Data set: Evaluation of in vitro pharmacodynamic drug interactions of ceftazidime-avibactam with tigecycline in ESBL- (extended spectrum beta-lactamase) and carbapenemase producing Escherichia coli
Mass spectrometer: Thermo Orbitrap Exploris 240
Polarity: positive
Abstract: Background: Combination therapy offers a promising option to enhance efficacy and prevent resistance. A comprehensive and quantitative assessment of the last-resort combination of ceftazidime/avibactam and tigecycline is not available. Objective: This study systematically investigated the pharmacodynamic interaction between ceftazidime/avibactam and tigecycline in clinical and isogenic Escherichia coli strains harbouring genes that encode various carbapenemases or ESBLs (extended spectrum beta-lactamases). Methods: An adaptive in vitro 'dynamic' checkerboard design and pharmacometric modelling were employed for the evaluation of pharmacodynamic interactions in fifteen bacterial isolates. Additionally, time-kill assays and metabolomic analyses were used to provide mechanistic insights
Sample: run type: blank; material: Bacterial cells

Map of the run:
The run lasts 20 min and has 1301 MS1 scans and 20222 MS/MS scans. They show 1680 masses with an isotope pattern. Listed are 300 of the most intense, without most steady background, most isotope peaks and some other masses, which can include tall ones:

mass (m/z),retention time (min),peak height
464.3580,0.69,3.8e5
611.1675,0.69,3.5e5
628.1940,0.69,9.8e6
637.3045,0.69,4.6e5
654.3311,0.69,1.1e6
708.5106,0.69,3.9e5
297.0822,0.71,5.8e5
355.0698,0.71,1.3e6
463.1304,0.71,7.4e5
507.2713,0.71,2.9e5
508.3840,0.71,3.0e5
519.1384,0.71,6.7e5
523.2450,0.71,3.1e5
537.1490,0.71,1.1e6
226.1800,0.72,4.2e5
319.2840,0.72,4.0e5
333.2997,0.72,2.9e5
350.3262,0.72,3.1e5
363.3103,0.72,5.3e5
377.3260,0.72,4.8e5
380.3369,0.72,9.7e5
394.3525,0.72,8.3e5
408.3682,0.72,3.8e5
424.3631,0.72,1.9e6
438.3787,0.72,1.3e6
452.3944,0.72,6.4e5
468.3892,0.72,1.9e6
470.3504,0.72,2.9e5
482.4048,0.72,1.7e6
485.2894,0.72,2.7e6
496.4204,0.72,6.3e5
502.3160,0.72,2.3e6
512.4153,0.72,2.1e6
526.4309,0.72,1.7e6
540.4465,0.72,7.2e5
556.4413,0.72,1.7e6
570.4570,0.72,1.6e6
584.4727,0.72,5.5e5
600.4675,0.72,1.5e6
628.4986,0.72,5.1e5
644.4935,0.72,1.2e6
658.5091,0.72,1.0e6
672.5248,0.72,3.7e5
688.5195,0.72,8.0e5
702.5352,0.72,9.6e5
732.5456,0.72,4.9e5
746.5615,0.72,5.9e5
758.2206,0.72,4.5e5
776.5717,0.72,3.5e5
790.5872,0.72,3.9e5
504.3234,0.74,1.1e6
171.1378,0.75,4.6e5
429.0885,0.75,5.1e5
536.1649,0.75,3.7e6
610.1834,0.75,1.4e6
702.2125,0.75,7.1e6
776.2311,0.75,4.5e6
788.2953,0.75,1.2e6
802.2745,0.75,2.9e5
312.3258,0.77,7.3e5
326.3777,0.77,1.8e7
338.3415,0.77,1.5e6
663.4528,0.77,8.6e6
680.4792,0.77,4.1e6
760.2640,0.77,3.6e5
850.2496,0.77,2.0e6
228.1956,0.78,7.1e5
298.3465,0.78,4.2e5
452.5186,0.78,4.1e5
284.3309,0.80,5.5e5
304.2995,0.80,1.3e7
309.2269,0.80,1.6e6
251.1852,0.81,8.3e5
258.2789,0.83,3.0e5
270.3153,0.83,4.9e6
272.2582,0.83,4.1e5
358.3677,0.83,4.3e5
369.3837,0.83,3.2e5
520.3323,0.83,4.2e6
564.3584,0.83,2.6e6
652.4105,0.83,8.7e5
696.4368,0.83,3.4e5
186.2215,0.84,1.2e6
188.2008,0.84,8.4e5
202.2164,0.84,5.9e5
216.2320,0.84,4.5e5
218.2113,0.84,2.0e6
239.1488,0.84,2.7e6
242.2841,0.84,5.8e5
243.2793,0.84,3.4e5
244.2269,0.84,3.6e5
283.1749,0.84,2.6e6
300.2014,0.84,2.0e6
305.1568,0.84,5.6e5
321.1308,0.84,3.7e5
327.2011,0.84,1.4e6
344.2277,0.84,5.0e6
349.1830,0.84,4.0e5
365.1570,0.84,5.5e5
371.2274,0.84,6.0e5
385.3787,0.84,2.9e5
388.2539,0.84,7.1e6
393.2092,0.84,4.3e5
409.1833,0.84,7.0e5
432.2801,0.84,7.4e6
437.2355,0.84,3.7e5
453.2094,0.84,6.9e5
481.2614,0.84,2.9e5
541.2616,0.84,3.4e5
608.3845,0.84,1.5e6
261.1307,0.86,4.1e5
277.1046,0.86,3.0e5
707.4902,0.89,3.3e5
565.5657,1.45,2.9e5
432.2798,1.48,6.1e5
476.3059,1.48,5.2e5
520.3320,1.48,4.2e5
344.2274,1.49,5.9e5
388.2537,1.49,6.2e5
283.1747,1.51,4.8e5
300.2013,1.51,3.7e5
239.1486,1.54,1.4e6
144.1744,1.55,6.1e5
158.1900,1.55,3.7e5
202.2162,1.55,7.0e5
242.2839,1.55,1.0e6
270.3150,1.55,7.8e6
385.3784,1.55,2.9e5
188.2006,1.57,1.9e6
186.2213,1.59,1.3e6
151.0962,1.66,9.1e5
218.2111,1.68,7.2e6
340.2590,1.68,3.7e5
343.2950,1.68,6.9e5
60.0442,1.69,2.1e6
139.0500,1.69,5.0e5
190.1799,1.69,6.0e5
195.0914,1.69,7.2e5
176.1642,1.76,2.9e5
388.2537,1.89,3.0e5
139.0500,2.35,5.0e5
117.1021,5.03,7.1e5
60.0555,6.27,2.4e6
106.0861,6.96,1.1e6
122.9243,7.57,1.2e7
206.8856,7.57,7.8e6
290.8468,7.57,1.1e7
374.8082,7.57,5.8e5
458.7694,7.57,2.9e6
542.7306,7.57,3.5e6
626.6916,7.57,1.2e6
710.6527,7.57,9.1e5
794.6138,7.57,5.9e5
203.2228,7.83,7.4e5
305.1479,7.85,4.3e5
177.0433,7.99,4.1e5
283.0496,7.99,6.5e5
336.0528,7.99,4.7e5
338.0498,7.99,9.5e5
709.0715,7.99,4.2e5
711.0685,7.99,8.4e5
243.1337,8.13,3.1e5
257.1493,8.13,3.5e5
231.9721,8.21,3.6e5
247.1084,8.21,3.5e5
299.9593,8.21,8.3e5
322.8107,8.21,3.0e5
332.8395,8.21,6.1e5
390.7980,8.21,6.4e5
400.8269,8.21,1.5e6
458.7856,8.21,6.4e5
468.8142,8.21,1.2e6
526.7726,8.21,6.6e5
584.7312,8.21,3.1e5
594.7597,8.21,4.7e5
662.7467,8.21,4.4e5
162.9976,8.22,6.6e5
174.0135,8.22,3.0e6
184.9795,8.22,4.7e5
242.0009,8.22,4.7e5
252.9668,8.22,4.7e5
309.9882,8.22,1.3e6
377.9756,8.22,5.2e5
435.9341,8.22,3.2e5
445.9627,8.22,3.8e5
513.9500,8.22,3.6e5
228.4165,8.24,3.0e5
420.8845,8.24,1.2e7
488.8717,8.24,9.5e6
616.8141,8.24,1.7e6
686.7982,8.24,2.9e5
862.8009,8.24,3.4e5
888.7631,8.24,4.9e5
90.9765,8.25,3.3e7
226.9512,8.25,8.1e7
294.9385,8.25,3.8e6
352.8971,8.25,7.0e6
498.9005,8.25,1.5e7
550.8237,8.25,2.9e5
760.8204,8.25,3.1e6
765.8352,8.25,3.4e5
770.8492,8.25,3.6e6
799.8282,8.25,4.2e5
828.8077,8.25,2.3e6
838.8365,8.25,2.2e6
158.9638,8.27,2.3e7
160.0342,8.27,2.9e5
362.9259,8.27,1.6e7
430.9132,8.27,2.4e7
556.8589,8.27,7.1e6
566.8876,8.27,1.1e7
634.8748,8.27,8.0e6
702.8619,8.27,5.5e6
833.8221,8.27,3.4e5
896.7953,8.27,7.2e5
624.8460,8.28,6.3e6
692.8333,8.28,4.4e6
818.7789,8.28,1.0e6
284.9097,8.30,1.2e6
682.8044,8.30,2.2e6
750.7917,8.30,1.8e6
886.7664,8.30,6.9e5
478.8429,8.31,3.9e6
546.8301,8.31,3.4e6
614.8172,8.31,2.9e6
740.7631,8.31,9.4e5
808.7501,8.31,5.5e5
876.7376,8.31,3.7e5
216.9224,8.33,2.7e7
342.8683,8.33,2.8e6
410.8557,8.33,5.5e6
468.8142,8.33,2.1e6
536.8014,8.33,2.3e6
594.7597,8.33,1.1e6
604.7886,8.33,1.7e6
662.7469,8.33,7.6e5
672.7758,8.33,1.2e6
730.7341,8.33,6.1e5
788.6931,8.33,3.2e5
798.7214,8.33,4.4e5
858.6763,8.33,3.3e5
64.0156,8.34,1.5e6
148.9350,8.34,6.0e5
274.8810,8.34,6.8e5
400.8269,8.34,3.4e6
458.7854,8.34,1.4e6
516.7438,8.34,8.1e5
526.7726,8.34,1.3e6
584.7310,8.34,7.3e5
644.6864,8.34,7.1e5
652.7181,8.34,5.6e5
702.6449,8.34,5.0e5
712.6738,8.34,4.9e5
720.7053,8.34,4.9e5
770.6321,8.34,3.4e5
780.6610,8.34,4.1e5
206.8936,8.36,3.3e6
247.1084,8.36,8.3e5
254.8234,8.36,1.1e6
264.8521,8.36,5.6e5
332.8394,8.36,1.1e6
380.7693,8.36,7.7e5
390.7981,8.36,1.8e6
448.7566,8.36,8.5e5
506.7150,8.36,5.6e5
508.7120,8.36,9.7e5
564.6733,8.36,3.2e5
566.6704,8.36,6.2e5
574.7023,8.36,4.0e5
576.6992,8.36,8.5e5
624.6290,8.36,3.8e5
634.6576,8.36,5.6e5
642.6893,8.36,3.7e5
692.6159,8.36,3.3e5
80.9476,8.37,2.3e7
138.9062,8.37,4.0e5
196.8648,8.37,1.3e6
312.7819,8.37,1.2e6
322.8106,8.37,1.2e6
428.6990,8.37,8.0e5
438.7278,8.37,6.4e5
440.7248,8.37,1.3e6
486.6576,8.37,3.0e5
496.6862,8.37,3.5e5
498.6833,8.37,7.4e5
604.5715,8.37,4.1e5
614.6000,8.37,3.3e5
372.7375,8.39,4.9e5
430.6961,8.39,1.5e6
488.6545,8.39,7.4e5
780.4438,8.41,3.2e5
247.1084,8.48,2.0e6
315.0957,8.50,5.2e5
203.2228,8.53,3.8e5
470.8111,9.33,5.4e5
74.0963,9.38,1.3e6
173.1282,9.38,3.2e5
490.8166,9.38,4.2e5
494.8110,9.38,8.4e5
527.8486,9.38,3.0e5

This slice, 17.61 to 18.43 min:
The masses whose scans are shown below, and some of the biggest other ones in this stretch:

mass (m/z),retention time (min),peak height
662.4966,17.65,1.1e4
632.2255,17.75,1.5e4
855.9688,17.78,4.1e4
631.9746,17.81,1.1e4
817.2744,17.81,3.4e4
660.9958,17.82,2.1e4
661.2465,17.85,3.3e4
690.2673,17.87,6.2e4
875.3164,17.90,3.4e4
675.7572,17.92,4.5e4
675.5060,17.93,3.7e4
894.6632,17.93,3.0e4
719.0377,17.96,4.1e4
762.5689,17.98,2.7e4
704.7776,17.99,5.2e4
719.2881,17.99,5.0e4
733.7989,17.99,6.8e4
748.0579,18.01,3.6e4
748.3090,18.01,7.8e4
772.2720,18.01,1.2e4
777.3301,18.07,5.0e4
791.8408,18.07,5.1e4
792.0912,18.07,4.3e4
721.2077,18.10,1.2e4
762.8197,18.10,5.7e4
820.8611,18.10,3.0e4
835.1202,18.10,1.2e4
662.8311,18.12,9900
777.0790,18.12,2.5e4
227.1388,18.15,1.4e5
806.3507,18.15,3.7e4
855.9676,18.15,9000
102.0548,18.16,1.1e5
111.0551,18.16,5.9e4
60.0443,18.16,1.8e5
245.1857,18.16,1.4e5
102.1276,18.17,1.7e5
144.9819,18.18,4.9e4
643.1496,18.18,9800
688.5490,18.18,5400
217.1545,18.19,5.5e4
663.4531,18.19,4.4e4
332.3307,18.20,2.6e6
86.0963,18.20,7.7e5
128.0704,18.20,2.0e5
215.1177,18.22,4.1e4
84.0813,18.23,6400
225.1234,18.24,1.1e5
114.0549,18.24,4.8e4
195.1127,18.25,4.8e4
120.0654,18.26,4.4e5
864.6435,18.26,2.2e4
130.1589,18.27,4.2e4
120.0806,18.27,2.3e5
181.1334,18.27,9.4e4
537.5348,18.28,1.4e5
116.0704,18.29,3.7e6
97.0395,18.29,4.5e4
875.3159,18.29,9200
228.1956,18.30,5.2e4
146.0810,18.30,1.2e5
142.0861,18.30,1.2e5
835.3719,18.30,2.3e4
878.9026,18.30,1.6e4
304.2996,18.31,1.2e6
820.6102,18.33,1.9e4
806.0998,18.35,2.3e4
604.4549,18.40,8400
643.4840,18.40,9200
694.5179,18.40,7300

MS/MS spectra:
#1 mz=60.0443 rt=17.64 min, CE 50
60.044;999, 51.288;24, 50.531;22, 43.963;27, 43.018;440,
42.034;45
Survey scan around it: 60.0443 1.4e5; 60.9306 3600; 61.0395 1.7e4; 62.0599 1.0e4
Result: Ion formula C2H6NO+; adduct and structure open.
Possible structures for C2H5NO [M+H]+ (probability): N-Methylformamide, CNC=O: 4%; Aminoacetaldehyde, NCC=O: 4%; Acetamide, CC(N)=O: 4%; none of these: 88%
Fragment ions: 42.034: C2H4N+ (H2O lost); 43.018: C2H3O+ (NH3 lost); 60.044: precursor

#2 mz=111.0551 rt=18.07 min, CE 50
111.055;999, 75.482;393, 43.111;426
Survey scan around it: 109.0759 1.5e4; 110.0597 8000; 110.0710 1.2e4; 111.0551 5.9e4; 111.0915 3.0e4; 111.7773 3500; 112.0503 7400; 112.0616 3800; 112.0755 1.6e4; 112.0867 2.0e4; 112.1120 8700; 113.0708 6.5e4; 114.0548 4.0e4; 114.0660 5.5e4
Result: Tentative composition C5H7N2O+. May be an in-source fragment.

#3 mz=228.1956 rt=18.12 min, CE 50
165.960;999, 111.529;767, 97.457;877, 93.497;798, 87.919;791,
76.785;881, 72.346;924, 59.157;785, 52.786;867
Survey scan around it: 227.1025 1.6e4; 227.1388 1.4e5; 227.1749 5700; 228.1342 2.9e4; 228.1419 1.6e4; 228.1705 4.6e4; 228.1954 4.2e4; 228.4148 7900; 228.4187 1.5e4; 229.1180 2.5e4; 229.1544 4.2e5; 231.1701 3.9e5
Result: Tentative composition C13H26NO2+. This scan alone may not settle the call. Some main peaks are unassigned, so the spectrum may be mixed. The spectrum may be mixed.

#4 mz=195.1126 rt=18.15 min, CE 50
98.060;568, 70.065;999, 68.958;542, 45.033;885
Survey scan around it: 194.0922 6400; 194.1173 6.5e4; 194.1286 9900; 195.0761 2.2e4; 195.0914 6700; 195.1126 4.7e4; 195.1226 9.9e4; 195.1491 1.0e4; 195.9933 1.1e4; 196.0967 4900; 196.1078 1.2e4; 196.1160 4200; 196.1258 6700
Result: Ion formula C10H15N2O2+; adduct and structure open.
Fragment ions: 45.033: C2H5O+; 70.065: C4H8N+; 98.060: C5H8NO+ (C5H7NO lost)

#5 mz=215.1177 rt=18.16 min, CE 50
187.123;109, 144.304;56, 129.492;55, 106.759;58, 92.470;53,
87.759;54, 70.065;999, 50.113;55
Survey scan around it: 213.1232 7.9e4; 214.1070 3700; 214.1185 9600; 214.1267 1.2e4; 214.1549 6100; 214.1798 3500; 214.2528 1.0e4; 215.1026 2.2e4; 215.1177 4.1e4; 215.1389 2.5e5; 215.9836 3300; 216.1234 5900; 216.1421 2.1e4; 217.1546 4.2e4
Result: Ion formula C13H15N2O+; adduct and structure open. The spectrum may be mixed.
Fragment ions: 70.065: C4H8N+; 187.123: C12H15N2+ (CO lost)

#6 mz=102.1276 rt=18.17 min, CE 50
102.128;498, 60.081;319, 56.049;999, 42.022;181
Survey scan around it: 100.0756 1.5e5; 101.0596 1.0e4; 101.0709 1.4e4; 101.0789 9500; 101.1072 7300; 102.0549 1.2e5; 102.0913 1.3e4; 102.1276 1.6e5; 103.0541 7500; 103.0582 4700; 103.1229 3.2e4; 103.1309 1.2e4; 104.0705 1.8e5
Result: Likely formula C6H15N ([M+H]+, ion C6H16N+).

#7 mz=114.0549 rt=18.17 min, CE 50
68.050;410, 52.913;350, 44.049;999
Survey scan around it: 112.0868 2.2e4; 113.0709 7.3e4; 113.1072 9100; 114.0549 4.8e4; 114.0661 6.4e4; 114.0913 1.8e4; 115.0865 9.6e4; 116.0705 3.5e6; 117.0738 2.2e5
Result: Likely formula C5H7NO2 ([M+H]+, ion C5H8NO2+). The spectrum may be mixed.
Possible structures for C5H7NO2 [M+H]+ (probability): Propargylglycine, C#CCC(N)C(=O)O: 25%; 2,5-Dihydro-1H-pyrrole-2-carboxylic acid, O=C(O)C1C=CCN1: 6%; Acetic acid, 2-(prop-2-ynylamino)-, C#CCNCC(=O)O: 5%; none of these: 64%
Fragment ions: 44.049: C2H6N+ (C3H2O2 lost); 68.050: C4H6N+ (CH2O2 lost)

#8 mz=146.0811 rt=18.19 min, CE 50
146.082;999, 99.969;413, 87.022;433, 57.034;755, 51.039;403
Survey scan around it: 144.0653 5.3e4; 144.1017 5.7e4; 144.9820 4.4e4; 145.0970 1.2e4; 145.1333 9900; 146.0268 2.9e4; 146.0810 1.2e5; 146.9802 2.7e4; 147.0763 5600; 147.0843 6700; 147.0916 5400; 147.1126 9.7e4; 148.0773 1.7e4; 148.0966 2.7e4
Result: Tentative composition C6H12NO3+.

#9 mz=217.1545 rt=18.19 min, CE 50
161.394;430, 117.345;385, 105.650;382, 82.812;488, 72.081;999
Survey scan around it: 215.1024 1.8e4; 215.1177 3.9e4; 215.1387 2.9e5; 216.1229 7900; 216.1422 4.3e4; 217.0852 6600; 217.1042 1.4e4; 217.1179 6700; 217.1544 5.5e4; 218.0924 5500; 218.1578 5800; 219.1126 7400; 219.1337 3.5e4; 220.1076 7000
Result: Ion formula C10H21N2O3+; adduct and structure open. This scan alone may not settle the call. Some main peaks are unassigned, so the spectrum may be mixed.

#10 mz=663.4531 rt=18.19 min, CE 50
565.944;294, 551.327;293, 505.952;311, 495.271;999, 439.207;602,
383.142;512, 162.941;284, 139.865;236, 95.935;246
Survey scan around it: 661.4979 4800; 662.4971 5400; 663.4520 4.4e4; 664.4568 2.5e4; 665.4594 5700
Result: Ion formula C42H64O4P+; adduct and structure open. This scan alone may not settle the call. Some main peaks are unassigned, so the spectrum may be mixed.

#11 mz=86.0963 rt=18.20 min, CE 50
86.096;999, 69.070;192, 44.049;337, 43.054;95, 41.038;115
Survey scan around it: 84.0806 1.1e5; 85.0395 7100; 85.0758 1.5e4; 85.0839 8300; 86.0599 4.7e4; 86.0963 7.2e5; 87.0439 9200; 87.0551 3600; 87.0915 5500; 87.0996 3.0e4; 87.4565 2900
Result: Likely formula C5H11N ([M+H]+, ion C5H12N+).
Possible structures for C5H11N [M+H]+ (probability): pentan-2-imine, CCCC(C)=N: 14%; 2-methylbutan-1-imine, CCC(C)C=N: 3%; none of these: 83%
Fragment ions: 41.038: C3H5+ (C2H7N lost); 43.054: C3H7+ (C2H5N lost); 44.049: C2H6N+ (C3H6 lost); 69.070: C5H9+ (NH3 lost); 86.096: precursor

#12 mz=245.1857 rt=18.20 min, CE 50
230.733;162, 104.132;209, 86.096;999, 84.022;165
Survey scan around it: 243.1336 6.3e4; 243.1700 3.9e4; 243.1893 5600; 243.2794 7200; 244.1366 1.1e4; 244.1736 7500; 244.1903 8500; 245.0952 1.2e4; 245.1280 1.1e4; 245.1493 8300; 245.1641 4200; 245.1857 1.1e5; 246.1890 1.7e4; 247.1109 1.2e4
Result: Tentative composition C12H25N2O3+. Class: Carboxylic acids and derivatives.
Possible structures for C12H24N2O3 [M+H]+ (probability): Leucylleucine, CC(C)CC(N)C(=O)NC(CC(C)C)C(=O)O: 26%; none of these: 74%
Fragment ions: 86.096: C5H12N+

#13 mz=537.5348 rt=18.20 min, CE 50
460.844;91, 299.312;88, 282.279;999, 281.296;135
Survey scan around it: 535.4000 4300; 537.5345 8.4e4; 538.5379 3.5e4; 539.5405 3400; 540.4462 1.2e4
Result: Tentatively N-[2-(hexadecanoylamino)ethyl]hexadecanamide, CCCCCCCCCCCCCCCC(=O)NCCNC(=O)CCCCCCCCCCCCCCC or a related isomer (C34H68N2O2, [M+H]+). Class: Fatty Acyls.
Possible structures for C34H68N2O2 [M+H]+ (probability): N-[2-(hexadecanoylamino)ethyl]hexadecanamide, CCCCCCCCCCCCCCCC(=O)NCCNC(=O)CCCCCCCCCCCCCCC: 41%; none of these: 59%
Fragment ions: 281.296: C18H37N2+; 282.279: C18H36NO+

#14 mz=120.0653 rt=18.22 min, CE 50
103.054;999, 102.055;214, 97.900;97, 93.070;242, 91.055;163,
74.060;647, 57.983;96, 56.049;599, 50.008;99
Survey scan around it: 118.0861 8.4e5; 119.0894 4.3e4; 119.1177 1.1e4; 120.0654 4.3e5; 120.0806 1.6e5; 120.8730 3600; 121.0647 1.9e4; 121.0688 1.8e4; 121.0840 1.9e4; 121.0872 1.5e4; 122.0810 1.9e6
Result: Ion formula C4H10NO3+; adduct and structure open. Class: Carboxylic acids and derivatives.
Fragment ions: 56.049: C3H6N+ (CH2O2 + H2O lost); 74.060: C3H8NO+ (CH2O2 lost); 102.055: C4H8NO2+ (H2O lost)

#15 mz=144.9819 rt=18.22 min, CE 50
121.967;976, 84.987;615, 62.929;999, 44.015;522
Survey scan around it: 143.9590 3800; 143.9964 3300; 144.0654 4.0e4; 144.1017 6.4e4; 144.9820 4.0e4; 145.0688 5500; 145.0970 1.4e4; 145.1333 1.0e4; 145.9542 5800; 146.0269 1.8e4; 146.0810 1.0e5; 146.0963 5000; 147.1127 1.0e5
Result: Likely inorganic or metal-containing ion.

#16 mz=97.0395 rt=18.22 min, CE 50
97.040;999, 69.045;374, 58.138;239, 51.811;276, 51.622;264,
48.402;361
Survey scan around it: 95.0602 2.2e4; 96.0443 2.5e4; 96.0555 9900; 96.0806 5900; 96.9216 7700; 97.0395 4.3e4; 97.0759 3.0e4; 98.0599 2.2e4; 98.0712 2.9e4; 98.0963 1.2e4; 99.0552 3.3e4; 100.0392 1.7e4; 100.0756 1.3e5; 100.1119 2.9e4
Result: Ion formula C4H5N2O+; adduct and structure open. This scan alone may not settle the call.

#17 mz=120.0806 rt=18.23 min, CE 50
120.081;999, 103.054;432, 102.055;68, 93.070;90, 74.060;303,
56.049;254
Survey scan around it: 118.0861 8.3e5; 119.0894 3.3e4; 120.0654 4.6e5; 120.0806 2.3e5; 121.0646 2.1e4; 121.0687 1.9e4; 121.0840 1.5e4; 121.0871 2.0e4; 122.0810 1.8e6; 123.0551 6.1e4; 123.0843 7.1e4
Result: Ion formula C8H10N+; adduct and structure open. May be an in-source fragment.
Fragment ions: 56.049: C3H6N+ (C5H4 lost); 93.070: C7H9+ (HCN lost); 103.054: C8H7+ (NH3 lost); 120.081: precursor

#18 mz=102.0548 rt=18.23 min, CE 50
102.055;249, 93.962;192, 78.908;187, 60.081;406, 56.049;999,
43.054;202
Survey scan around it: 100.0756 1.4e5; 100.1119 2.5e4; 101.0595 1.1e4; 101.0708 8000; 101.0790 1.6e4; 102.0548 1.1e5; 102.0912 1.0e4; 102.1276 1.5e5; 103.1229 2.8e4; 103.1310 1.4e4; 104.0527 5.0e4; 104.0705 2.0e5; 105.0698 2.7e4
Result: Likely formula C4H7NO2 ([M+H]+, ion C4H8NO2+). The spectrum may be mixed.
Fragment ions: 43.054: C3H7+ (CHNO2 lost); 56.049: C3H6N+ (CH2O2 lost); 102.055: precursor

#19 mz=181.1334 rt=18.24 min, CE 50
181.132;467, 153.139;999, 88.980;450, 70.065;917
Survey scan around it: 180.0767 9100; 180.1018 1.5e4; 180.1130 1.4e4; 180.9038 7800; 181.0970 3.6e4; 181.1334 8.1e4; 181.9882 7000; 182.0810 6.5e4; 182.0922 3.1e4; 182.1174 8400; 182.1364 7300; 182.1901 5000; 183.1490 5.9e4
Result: Likely formula C10H16N2O ([M+H]+, ion C10H17N2O+).
Possible structures for C10H16N2O [M+H]+ (probability): Smipine, O=CN1CCCCC1C1=NCCC1: 15%; 2-(3,4-dihydro-2H-pyrrol-4-yl)piperidine-1-carbaldehyde, O=CN1CCCCC1C1C=NCC1: 4%; none of these: 81%
Fragment ions: 70.065: C4H8N+; 153.139: C9H17N2+ (CO lost); 181.132: precursor

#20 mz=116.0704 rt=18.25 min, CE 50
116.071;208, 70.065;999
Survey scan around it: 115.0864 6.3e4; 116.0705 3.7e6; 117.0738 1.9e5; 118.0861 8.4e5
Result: Ion formula C5H10NO2+; adduct and structure open. This ion alone may not settle the call.
Fragment ions: 70.065: C4H8N+ (CH2O2 lost); 116.071: precursor

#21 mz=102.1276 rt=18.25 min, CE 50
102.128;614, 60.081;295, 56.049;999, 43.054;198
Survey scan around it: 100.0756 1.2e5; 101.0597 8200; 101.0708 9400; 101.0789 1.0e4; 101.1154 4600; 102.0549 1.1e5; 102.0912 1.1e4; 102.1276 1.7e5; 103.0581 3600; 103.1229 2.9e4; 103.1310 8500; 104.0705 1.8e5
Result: Ion formula C6H16N+; adduct and structure open.

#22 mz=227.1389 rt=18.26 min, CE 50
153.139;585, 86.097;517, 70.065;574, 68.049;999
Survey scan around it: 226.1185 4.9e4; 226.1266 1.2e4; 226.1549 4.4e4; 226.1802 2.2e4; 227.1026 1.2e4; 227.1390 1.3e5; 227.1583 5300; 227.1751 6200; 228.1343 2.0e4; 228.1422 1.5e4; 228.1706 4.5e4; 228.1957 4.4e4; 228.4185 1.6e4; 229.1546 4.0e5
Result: Likely formula C11H18N2O3 ([M+H]+, ion C11H19N2O3+). Class: Carboxylic acids and derivatives.
Fragment ions: 68.049: C4H6N+; 70.065: C4H8N+; 86.097: C5H12N+; 153.139: C9H17N2+ (C2H2O3 lost)

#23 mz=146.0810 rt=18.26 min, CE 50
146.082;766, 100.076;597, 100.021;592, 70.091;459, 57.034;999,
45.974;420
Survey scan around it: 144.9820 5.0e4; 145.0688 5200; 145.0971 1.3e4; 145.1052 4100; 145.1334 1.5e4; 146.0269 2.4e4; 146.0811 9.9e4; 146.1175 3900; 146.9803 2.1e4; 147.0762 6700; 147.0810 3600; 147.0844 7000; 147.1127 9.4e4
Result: Ion formula C6H12NO3+; adduct and structure open.
Fragment ions: 57.034: C3H5O+ (C3H7NO2 lost); 100.076: C5H10NO+ (CH2O2 lost); 146.082: precursor

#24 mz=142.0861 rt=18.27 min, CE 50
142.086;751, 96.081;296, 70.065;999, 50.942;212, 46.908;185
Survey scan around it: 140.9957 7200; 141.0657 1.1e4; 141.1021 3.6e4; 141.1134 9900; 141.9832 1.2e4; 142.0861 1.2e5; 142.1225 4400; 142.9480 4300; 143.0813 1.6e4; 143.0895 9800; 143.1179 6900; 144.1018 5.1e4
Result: Ion formula C7H12NO2+; adduct and structure open.
Fragment ions: 70.065: C4H8N+ (C3H4O2 lost); 96.081: C6H10N+ (CH2O2 lost); 142.086: precursor

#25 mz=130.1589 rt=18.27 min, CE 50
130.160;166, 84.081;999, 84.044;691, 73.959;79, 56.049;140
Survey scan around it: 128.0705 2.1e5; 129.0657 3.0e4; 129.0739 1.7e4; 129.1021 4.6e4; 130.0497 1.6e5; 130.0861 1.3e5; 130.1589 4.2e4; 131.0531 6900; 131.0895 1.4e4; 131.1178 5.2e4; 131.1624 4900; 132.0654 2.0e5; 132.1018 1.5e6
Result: Tentative composition C8H20N+. The call may need more than this one scan. Some main peaks are unassigned, so the spectrum may be mixed. The spectrum may be mixed.

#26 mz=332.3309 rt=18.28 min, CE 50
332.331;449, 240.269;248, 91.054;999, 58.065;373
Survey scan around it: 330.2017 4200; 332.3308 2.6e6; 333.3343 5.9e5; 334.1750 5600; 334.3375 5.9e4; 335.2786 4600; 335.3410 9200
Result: Benzyl-dimethyl-tetradecylammonium, CCCCCCCCCCCCCC[N+](C)(C)Cc1ccccc1 or a close isomer (C23H42N, [M]+). Class: Benzene and substituted derivatives.
Fragment ions: 58.065: C3H8N+; 91.054: C7H7+; 240.269: C16H34N+ (C7H8 lost); 332.331: precursor

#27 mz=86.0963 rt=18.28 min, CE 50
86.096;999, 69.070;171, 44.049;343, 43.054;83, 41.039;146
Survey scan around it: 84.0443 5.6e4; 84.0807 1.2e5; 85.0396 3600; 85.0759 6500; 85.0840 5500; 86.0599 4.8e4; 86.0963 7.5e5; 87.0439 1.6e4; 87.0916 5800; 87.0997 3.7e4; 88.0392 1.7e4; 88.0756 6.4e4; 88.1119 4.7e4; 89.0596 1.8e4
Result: Likely formula C5H11N ([M+H]+, ion C5H12N+).
Possible structures for C5H11N [M+H]+ (probability): pentan-2-imine, CCCC(C)=N: 14%; 2-methylbutan-1-imine, CCC(C)C=N: 3%; none of these: 83%
Fragment ions: 41.039: C3H5+ (C2H7N lost); 43.054: C3H7+ (C2H5N lost); 44.049: C2H6N+ (C3H6 lost); 69.070: C5H9+ (NH3 lost); 86.096: precursor

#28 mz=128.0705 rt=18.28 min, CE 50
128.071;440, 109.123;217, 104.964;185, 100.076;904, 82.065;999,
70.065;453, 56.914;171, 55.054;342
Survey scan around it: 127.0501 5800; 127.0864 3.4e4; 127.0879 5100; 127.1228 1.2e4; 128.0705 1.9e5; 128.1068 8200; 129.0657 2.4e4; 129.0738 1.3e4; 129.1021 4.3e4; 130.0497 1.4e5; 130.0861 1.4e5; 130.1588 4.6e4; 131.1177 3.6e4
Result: Ion formula C6H10NO2+; adduct and structure open.
Possible structures for C6H9NO2 [M+H]+ (probability): 5,6,7,7a-tetrahydro-3H-pyrrolo[1,2-c][1,3]oxazol-1-one, O=C1OCN2CCCC12: 21%; none of these: 79%
Fragment ions: 55.054: C4H7+ (C2H3NO2 lost); 70.065: C4H8N+ (C2H2O2 lost); 82.065: C5H8N+ (CH2O2 lost); 100.076: C5H10NO+ (CO lost); 128.071: precursor

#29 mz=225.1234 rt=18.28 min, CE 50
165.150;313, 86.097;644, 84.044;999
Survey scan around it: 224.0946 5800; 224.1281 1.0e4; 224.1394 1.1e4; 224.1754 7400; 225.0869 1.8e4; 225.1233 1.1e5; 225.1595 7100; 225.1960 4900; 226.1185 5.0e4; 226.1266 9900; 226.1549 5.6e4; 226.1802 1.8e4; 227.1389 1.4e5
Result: Ion formula C11H17N2O3+; adduct and structure open. This scan alone may not settle the call.
Fragment ions: 84.044: C4H6NO+; 86.097: C5H12N+

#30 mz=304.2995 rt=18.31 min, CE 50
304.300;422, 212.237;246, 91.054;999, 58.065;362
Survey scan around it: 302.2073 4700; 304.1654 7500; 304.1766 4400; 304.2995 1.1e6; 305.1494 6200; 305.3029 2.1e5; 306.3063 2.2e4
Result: Benzododecinium, CCCCCCCCCCCC[N+](C)(C)Cc1ccccc1 or a close isomer (C21H38N, [M]+). Class: Benzene and substituted derivatives.
Fragment ions: 58.065: C3H8N+; 91.054: C7H7+; 212.237: C14H30N+ (C7H8 lost); 304.300: precursor

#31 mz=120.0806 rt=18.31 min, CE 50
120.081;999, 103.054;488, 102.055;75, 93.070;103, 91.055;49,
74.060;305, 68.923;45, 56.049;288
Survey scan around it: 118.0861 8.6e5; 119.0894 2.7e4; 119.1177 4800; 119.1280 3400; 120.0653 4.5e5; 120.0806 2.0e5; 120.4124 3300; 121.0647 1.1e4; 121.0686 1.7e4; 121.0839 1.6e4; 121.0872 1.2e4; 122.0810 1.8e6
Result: Ion formula C8H10N+; adduct and structure open. May be an in-source fragment.
Fragment ions: 56.049: C3H6N+ (C5H4 lost); 91.055: C7H7+ (CH3N lost); 93.070: C7H9+ (HCN lost); 103.054: C8H7+ (NH3 lost); 120.081: precursor

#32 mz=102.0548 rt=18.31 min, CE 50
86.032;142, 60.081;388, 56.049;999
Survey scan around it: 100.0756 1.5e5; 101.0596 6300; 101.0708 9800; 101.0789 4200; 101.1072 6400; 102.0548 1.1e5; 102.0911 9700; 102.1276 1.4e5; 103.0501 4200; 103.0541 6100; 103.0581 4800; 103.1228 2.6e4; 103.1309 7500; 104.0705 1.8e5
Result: Ion formula C4H8NO2+; adduct and structure open.
Fragment ions: 56.049: C3H6N+ (CH2O2 lost)

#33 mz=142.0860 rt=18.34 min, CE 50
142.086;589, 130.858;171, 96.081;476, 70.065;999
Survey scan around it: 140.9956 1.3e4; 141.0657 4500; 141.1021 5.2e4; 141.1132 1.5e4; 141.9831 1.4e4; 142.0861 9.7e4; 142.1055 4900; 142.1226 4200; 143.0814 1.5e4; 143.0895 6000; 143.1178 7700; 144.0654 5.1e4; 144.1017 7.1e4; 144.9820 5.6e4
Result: Ion formula C7H12NO2+; adduct and structure open.
Fragment ions: 70.065: C4H8N+ (C3H4O2 lost); 96.081: C6H10N+ (CH2O2 lost); 142.086: precursor

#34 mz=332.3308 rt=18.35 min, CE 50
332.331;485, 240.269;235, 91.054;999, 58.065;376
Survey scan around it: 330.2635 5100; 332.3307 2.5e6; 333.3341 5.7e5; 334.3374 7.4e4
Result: Benzyl-dimethyl-tetradecylammonium, CCCCCCCCCCCCCC[N+](C)(C)Cc1ccccc1 or a close isomer (C23H42N, [M]+). Class: Benzene and substituted derivatives.
Fragment ions: 58.065: C3H8N+; 91.054: C7H7+; 240.269: C16H34N+ (C7H8 lost); 332.331: precursor

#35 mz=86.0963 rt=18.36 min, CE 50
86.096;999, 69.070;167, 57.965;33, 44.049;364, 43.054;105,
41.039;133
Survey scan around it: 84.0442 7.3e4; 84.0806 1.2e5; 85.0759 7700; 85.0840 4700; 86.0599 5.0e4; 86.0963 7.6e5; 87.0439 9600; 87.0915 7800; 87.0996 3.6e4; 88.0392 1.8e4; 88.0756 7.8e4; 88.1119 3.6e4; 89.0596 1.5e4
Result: Ion formula C5H12N+; adduct and structure open.
Fragment ions: 41.039: C3H5+ (C2H7N lost); 43.054: C3H7+ (C2H5N lost); 44.049: C2H6N+ (C3H6 lost); 69.070: C5H9+ (NH3 lost); 86.096: precursor

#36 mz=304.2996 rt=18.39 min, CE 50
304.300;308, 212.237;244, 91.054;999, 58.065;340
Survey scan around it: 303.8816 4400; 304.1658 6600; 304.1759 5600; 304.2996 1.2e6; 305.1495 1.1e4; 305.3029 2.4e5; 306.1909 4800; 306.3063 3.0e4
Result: Ion formula C21H38N+; adduct and structure open. Class: Benzene and substituted derivatives.
Fragment ions: 58.065: C3H8N+; 91.054: C7H7+; 212.237: C14H30N+ (C7H8 lost); 304.300: precursor

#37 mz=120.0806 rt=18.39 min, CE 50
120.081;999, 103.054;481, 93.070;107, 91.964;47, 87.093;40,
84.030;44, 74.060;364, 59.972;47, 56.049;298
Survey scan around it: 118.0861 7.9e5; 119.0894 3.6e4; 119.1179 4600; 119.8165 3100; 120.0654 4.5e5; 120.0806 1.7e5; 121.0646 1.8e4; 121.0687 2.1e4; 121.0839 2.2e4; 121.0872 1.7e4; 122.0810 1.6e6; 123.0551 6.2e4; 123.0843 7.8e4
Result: Ion formula C8H10N+; adduct and structure open. May be an in-source fragment.
Fragment ions: 56.049: C3H6N+ (C5H4 lost); 93.070: C7H9+ (HCN lost); 103.054: C8H7+ (NH3 lost); 120.081: precursor

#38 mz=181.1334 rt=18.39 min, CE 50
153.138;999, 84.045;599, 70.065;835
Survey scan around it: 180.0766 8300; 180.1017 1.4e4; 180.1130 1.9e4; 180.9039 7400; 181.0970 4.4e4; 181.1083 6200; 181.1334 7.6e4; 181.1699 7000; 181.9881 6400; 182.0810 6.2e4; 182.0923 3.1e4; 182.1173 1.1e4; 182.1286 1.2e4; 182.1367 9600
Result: Ion formula C10H17N2O+; adduct and structure open.
Fragment ions: 70.065: C4H8N+; 84.045: C4H6NO+ (C6H11N lost); 153.138: C9H17N2+ (CO lost)

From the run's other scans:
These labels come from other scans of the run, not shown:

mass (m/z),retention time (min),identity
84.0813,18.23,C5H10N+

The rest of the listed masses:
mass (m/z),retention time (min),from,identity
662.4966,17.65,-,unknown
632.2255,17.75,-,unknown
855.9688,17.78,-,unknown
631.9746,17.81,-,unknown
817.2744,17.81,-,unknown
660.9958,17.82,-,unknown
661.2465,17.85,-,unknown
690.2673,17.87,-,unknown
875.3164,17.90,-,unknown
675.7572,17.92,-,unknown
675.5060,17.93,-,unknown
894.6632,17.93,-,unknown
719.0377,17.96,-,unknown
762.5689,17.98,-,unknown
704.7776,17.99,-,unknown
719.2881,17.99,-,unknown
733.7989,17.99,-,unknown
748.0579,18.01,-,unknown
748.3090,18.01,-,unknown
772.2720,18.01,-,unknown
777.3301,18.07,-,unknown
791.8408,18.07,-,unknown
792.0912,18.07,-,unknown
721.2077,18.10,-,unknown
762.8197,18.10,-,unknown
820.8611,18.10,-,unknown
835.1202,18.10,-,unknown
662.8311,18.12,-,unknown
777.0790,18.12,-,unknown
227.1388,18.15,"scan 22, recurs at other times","probably C11H18N2O3 [M+H]+ (perhaps background, or a peak's tail)"
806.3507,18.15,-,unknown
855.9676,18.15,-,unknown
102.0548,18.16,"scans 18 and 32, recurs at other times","probably C4H7NO2 [M+H]+ (the spectrum may be mixed) (perhaps background, or a peak's tail)"
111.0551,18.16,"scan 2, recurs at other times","tentatively C5H7N2O+ (perhaps background, or a peak's tail)"
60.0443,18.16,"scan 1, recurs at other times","C2H6NO+ (perhaps background, or a peak's tail)"
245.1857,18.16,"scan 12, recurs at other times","tentatively C12H25N2O3+ (perhaps background, or a peak's tail)"
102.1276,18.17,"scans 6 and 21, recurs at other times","probably C6H15N [M+H]+ (perhaps background, or a peak's tail)"
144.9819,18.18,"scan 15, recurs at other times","probably an inorganic or metal-containing ion (perhaps background, or a peak's tail)"
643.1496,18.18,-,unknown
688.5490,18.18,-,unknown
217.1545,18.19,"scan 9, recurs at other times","probably C10H21N2O3+ (the spectrum may be mixed) (perhaps background, or a peak's tail)"
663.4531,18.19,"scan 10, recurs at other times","probably C42H64O4P+ (the spectrum may be mixed) (perhaps background, or a peak's tail)"
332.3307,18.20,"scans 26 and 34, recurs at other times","Benzyl-dimethyl-tetradecylammonium or an isomer, C23H42N [M]+, usually a lab contaminant (perhaps background, or a peak's tail)"
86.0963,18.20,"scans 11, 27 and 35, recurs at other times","probably C5H11N [M+H]+ (perhaps background, or a peak's tail)"
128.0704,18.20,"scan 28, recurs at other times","C6H10NO2+ (perhaps background, or a peak's tail)"
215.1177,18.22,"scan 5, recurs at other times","C13H15N2O+ (the spectrum may be mixed) (perhaps background, or a peak's tail)"
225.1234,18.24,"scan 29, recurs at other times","probably C11H17N2O3+ (perhaps background, or a peak's tail)"
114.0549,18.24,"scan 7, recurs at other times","probably C5H7NO2 [M+H]+ (the spectrum may be mixed) (perhaps background, or a peak's tail)"
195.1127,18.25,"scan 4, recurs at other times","C10H15N2O2+ (perhaps background, or a peak's tail)"
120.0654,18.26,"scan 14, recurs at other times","C4H10NO3+ (perhaps background, or a peak's tail)"
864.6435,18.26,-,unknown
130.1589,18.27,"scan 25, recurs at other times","tentatively C8H20N+ (the spectrum may be mixed) (perhaps background, or a peak's tail)"
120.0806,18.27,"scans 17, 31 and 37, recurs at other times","C8H10N+ (perhaps background, or a peak's tail)"
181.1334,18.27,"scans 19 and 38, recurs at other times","probably C10H16N2O [M+H]+ (perhaps background, or a peak's tail)"
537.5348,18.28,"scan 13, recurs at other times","tentatively N-[2-(hexadecanoylamino)ethyl]hexadecanamide or an isomer, C34H68N2O2 [M+H]+, usually a lab contaminant (perhaps background, or a peak's tail)"
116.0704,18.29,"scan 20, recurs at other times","probably C5H10NO2+ (perhaps background, or a peak's tail)"
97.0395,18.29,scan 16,probably C4H5N2O+
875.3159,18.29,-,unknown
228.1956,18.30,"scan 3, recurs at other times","tentatively C13H26NO2+ (the spectrum may be mixed) (perhaps background, or a peak's tail)"
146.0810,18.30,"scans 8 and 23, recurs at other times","tentatively C6H12NO3+ (perhaps background, or a peak's tail)"
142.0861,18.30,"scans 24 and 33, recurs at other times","C7H12NO2+ (perhaps background, or a peak's tail)"
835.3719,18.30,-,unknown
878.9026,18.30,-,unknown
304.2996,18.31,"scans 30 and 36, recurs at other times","Benzododecinium or an isomer, C21H38N [M]+, usually a lab contaminant (perhaps background, or a peak's tail)"
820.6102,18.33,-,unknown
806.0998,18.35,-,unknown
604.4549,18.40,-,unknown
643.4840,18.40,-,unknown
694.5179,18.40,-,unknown